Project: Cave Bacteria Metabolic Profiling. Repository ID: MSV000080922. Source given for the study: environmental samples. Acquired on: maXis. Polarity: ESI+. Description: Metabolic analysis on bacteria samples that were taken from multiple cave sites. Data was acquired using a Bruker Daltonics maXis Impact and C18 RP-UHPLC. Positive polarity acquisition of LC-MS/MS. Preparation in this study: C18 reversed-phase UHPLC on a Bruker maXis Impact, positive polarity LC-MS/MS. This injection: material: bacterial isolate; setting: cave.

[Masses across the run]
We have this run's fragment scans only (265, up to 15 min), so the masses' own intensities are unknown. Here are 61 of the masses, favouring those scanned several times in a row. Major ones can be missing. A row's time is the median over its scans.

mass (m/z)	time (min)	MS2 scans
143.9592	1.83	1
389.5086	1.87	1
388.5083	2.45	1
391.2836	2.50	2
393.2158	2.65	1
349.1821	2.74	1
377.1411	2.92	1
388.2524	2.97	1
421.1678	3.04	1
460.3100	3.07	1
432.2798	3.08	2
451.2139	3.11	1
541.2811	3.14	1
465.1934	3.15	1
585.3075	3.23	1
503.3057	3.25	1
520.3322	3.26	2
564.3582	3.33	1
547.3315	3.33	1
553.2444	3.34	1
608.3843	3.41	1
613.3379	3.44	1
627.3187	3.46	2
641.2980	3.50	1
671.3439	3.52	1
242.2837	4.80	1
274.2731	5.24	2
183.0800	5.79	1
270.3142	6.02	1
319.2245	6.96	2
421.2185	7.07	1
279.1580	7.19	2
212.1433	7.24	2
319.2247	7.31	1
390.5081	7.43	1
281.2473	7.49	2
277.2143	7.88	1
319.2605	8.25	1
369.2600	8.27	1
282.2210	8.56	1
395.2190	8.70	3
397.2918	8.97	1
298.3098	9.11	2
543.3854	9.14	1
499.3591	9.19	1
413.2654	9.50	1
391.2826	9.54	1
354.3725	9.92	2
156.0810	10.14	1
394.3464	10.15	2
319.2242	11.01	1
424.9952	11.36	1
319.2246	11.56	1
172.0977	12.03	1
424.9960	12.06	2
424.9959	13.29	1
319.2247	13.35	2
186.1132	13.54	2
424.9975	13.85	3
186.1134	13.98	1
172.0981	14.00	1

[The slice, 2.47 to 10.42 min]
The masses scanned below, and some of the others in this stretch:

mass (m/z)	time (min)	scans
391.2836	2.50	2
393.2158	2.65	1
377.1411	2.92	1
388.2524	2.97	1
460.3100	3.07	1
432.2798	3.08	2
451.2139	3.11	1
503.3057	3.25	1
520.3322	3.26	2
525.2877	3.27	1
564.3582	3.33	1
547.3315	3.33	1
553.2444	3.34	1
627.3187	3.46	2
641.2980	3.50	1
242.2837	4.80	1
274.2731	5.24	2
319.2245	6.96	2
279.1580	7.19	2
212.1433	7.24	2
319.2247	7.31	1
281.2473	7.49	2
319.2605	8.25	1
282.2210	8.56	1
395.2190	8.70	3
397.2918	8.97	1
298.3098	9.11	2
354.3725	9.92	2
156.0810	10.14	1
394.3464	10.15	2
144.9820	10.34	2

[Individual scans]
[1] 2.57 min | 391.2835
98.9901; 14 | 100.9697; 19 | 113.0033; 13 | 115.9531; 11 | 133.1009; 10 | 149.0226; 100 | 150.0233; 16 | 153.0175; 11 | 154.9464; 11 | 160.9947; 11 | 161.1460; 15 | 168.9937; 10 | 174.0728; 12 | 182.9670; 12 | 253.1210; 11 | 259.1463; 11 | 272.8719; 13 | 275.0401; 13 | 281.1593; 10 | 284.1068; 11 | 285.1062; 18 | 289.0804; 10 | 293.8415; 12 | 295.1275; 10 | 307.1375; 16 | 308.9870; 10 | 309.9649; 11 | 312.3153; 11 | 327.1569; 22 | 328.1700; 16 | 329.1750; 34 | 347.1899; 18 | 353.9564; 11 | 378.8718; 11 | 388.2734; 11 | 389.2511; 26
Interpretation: Tentative composition C24H39O4+. Some main peaks are unassigned, so the spectrum may be mixed.

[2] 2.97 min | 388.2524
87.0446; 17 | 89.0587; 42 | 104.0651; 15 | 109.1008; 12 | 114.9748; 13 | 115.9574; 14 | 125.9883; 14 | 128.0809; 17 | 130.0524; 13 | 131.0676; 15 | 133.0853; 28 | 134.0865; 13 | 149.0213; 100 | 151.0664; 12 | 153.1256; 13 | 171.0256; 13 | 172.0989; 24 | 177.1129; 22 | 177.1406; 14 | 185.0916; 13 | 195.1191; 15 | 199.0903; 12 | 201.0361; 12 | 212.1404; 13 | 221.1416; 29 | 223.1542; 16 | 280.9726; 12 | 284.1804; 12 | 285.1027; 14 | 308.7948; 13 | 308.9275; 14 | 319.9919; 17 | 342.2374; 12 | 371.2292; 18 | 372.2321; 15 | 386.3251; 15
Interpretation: Neutral losses: NH3 to 371.2292. Low-mass fragments fit 89.0587 C4H9O2+, 87.0446 C4H7O2+.

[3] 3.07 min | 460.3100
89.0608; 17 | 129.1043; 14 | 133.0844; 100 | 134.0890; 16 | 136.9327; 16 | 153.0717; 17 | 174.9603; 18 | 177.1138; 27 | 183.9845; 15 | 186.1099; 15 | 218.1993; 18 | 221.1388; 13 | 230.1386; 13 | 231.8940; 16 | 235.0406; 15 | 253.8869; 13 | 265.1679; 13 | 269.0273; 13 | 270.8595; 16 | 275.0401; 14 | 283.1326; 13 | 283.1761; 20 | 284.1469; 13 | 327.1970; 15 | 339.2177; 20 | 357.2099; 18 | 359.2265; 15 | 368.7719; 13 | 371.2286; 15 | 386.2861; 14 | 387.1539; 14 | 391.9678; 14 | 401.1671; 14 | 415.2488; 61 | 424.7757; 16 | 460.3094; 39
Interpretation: Neutral losses: C2H7N to 415.2488. Low-mass fragments fit 89.0608 C4H9O2+.

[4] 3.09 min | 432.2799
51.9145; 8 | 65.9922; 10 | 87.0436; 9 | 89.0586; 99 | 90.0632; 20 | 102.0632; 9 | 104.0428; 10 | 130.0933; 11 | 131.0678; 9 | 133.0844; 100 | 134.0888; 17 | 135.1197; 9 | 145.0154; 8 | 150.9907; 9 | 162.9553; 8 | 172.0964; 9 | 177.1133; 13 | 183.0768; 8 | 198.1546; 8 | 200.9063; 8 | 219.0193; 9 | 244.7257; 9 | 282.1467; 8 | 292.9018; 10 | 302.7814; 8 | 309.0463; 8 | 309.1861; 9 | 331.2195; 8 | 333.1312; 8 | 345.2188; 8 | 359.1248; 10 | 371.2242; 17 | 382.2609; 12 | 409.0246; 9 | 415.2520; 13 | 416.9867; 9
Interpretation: Ion formula C18H42NO10+; adduct and structure open.
Assigned peaks:
  415.2520 C18H39O10+ loss of NH3
  371.2242 C16H35O9+ loss of C2H7NO
  177.1133 C8H17O4+
  172.0964 C8H14NO3+
  133.0844 C6H13O3+
  89.0586 C4H9O2+
  87.0436 C4H7O2+

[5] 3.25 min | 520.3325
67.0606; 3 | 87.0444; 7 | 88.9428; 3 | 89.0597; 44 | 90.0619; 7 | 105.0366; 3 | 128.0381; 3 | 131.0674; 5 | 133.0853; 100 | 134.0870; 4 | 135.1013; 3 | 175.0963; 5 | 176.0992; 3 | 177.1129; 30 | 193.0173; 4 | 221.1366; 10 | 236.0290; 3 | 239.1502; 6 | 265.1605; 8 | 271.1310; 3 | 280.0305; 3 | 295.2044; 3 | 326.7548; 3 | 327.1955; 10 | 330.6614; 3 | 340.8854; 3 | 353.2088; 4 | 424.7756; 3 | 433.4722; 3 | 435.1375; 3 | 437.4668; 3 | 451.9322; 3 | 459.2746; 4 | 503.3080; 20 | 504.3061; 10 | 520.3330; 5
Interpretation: [M+NH4]+ of C22H46O12. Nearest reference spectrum undecaethylene glycol, C(COCCOCCOCCOCCO)OCCOCCOCCOCCOCCOCCO; the fit is partial, so an isomer is as likely.
Assigned peaks:
  520.3330 C22H50NO12+ (precursor)
  503.3080 C22H47O12+ loss of NH3
  271.1310 C17H19O3+
  221.1366 C10H21O5+
  177.1129 C8H17O4+
  175.0963 C8H15O4+
  133.0853 C6H13O3+
  89.0597 C4H9O2+
  87.0444 C4H7O2+

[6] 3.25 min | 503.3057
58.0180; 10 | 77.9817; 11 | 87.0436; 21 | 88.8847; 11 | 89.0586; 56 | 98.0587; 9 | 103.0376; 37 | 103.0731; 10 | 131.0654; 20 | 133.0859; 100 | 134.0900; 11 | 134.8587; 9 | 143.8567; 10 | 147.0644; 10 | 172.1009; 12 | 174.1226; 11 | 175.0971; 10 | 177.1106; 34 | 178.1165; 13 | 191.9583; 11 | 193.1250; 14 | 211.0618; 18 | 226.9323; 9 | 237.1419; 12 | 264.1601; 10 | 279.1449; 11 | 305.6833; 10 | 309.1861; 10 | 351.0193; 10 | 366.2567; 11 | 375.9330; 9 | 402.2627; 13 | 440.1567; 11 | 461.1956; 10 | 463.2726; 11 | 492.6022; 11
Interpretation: Appears at about the same time as scan 5, and the two masses fit one molecule, C22H46O12, as [M+NH4]+ there and [M+H]+ here. Likely undecaethylene glycol, OCCOCCOCCOCCOCCOCCOCCOCCOCCOCCOCCO (C22H46O12, [M+H]+). Class: Organooxygen compounds.
Assigned peaks:
  211.0618 C10H11O5+
  177.1106 C8H17O4+ (piece *CCOCCOCCOCCO)
  175.0971 C8H15O4+
  147.0644 C6H11O4+
  133.0859 C6H13O3+ (piece *CCOCCOCCO)
  103.0376 C4H7O3+
  89.0586 C4H9O2+ (piece *CCOCCO)
  87.0436 C4H7O2+
Possible structures for C22H46O12 [M+H]+ (probability):
  undecaethylene glycol, OCCOCCOCCOCCOCCOCCOCCOCCOCCOCCOCCO: 83%
  other: 17%

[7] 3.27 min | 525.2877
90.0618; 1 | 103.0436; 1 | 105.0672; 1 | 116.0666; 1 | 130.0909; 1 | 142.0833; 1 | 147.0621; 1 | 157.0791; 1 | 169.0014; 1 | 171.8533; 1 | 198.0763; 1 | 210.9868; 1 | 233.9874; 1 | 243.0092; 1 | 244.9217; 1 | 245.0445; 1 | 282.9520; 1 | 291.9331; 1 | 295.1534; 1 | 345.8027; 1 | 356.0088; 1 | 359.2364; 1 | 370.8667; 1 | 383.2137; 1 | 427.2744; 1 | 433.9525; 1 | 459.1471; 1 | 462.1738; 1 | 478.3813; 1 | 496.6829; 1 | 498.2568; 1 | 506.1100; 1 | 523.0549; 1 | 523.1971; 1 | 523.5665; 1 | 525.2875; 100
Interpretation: Tentative composition C22H46NaO12+. This ion alone may not settle the call.

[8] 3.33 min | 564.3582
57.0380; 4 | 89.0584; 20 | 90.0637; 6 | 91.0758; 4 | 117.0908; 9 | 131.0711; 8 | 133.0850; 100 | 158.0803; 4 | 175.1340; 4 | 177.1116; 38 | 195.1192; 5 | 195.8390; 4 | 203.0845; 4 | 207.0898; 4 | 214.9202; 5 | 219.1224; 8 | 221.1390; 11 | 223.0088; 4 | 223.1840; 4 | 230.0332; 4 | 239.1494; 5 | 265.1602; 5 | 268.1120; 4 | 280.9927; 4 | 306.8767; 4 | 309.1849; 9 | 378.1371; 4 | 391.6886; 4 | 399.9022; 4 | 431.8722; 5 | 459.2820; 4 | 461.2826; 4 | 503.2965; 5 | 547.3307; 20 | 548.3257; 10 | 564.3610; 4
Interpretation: Likely dodecaethylene glycol, OCCOCCOCCOCCOCCOCCOCCOCCOCCOCCOCCOCCO (C24H50O13, [M+NH4]+).
Assigned peaks:
  564.3610 C24H54NO13+ (precursor)
  548.3257 C23H50NO13+ loss of CH4
  547.3307 C24H51O13+ loss of NH3
  459.2820 C20H43O11+ (piece *OCCOCCOCCOCCOCCOCCOCCOCCOCCOCCO)
  309.1849 C21H25O2+
  265.1602 C19H21O+
  239.1494 C10H23O6+ (piece *OCCOCCOCCOCCOCCO)
  223.0088 C6H7O9+
  221.1390 C10H21O5+ (piece *CCOCCOCCOCCOCCO)
  219.1224 C10H19O5+
  195.1192 C15H15+
  177.1116 C8H17O4+ (piece *CCOCCOCCOCCO)
  175.1340 C9H19O3+
  133.0850 C6H13O3+ (piece *CCOCCOCCO)
  131.0711 C6H11O3+
  117.0908 C6H13O2+
  89.0584 C4H9O2+ (piece *CCOCCO)
Possible structures for C24H50O13 [M+NH4]+ (probability):
  dodecaethylene glycol, OCCOCCOCCOCCOCCOCCOCCOCCOCCOCCOCCOCCO: 89%
  other: 11%

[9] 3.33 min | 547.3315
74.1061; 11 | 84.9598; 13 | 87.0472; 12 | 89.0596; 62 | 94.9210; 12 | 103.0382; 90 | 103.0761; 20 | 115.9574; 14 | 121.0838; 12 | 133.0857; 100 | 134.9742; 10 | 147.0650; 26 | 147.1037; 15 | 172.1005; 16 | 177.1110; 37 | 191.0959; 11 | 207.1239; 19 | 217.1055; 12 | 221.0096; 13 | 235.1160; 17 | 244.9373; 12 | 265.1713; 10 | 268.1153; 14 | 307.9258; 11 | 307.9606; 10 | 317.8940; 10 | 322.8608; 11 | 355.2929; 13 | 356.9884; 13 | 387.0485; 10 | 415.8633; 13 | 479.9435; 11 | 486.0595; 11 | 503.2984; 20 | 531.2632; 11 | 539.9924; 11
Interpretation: Elutes with scan 8, and together they fit one molecule, C24H50O13, as [M+NH4]+ there and [M+H]+ here. Likely dodecaethylene glycol, OCCOCCOCCOCCOCCOCCOCCOCCOCCOCCOCCOCCO (C24H50O13, [M+H]+).
Assigned peaks:
  235.1160 C10H19O6+
  217.1055 C10H17O5+
  207.1239 C9H19O5+ (piece *COCCOCCOCCOCCO)
  177.1110 C8H17O4+ (piece *CCOCCOCCOCCO)
  147.0650 C6H11O4+
  133.0857 C6H13O3+ (piece *CCOCCOCCO)
  103.0761 C5H11O2+
  103.0382 C4H7O3+
  89.0596 C4H9O2+ (piece *CCOCCO)
Possible structures for C24H50O13 [M+H]+ (probability):
  dodecaethylene glycol, OCCOCCOCCOCCOCCOCCOCCOCCOCCOCCOCCOCCO: 83%
  other: 17%

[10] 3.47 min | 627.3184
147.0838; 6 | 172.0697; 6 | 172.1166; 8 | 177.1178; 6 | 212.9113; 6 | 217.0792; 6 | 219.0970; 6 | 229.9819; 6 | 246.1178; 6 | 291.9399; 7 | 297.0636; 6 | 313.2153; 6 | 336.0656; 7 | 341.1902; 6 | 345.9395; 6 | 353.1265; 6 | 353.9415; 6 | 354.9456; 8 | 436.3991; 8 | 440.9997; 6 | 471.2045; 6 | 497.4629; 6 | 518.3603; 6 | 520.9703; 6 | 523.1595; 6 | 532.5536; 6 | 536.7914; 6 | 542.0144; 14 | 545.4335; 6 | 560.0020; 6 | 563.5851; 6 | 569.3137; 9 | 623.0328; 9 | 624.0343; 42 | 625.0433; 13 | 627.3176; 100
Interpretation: Tentative composition C31H43N6O8+. The call may need more than this one scan.

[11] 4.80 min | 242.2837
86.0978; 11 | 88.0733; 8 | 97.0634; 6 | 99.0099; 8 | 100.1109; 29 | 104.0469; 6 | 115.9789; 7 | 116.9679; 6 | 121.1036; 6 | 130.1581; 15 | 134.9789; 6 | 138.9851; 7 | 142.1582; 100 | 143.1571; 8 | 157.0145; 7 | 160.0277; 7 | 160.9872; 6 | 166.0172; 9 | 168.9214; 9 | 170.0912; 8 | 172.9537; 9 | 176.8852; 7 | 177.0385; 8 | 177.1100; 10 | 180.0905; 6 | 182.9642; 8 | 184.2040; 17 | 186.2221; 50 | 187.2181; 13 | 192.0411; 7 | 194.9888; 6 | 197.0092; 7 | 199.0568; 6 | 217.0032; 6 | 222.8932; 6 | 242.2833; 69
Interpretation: Ion formula C16H36N+; adduct and structure open.
Assigned peaks:
  242.2833 C16H36N+ (precursor)
  186.2221 C12H28N+ loss of C4H8
  184.2040 C12H26N+ loss of C4H10
  142.1582 C9H20N+
  130.1581 C8H20N+
  100.1109 C6H14N+
  86.0978 C5H12N+

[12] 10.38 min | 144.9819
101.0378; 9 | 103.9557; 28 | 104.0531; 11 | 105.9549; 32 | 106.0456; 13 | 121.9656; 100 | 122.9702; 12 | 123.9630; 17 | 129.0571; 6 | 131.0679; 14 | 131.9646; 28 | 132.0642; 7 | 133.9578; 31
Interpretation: Likely inorganic or metal-containing ion.

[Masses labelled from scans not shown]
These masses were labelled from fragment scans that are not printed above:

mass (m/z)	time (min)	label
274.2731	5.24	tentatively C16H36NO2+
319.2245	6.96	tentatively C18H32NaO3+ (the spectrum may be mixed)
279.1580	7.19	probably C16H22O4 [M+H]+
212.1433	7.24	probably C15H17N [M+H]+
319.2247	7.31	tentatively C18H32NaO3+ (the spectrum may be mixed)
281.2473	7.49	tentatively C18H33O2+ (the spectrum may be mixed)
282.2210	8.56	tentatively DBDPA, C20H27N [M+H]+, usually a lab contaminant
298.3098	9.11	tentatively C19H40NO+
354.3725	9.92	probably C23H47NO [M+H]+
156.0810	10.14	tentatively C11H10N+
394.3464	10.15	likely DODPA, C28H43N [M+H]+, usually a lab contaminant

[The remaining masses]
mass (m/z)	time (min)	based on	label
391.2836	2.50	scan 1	tentatively C24H39O4+ (the spectrum may be mixed)
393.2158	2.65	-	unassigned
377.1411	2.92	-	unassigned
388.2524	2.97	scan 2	unassigned
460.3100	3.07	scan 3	unassigned
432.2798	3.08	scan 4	C18H42NO10+
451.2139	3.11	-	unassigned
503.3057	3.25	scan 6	likely undecaethylene glycol, C22H46O12 [M+H]+, usually a lab contaminant
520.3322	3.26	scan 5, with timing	probably [M+NH4]+ of the molecule that gives 503.3057 (likely undecaethylene glycol), usually a lab contaminant
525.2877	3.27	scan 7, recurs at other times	tentatively C22H46NaO12+ (perhaps background, or a peak's tail)
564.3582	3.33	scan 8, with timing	probably [M+NH4]+ of the molecule that gives 547.3315 (likely dodecaethylene glycol), usually a lab contaminant
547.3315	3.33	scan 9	likely dodecaethylene glycol, C24H50O13 [M+H]+, usually a lab contaminant
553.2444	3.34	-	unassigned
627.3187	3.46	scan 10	tentatively C31H43N6O8+
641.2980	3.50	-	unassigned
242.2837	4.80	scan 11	C16H36N+
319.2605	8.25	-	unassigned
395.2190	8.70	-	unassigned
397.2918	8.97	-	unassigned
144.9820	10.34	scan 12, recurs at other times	probably an inorganic or metal-containing ion (perhaps background, or a peak's tail)

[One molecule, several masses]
- At 3.25 min, 2 masses probably come from one molecule, likely undecaethylene glycol (C22H46O12), usually a lab contaminant: 503.3057 [M+H]+ and 520.3322 [M+NH4]+.
- At 3.33 min, 2 masses probably come from one molecule, likely dodecaethylene glycol (C24H50O13), usually a lab contaminant: 547.3315 [M+H]+ and 564.3582 [M+NH4]+.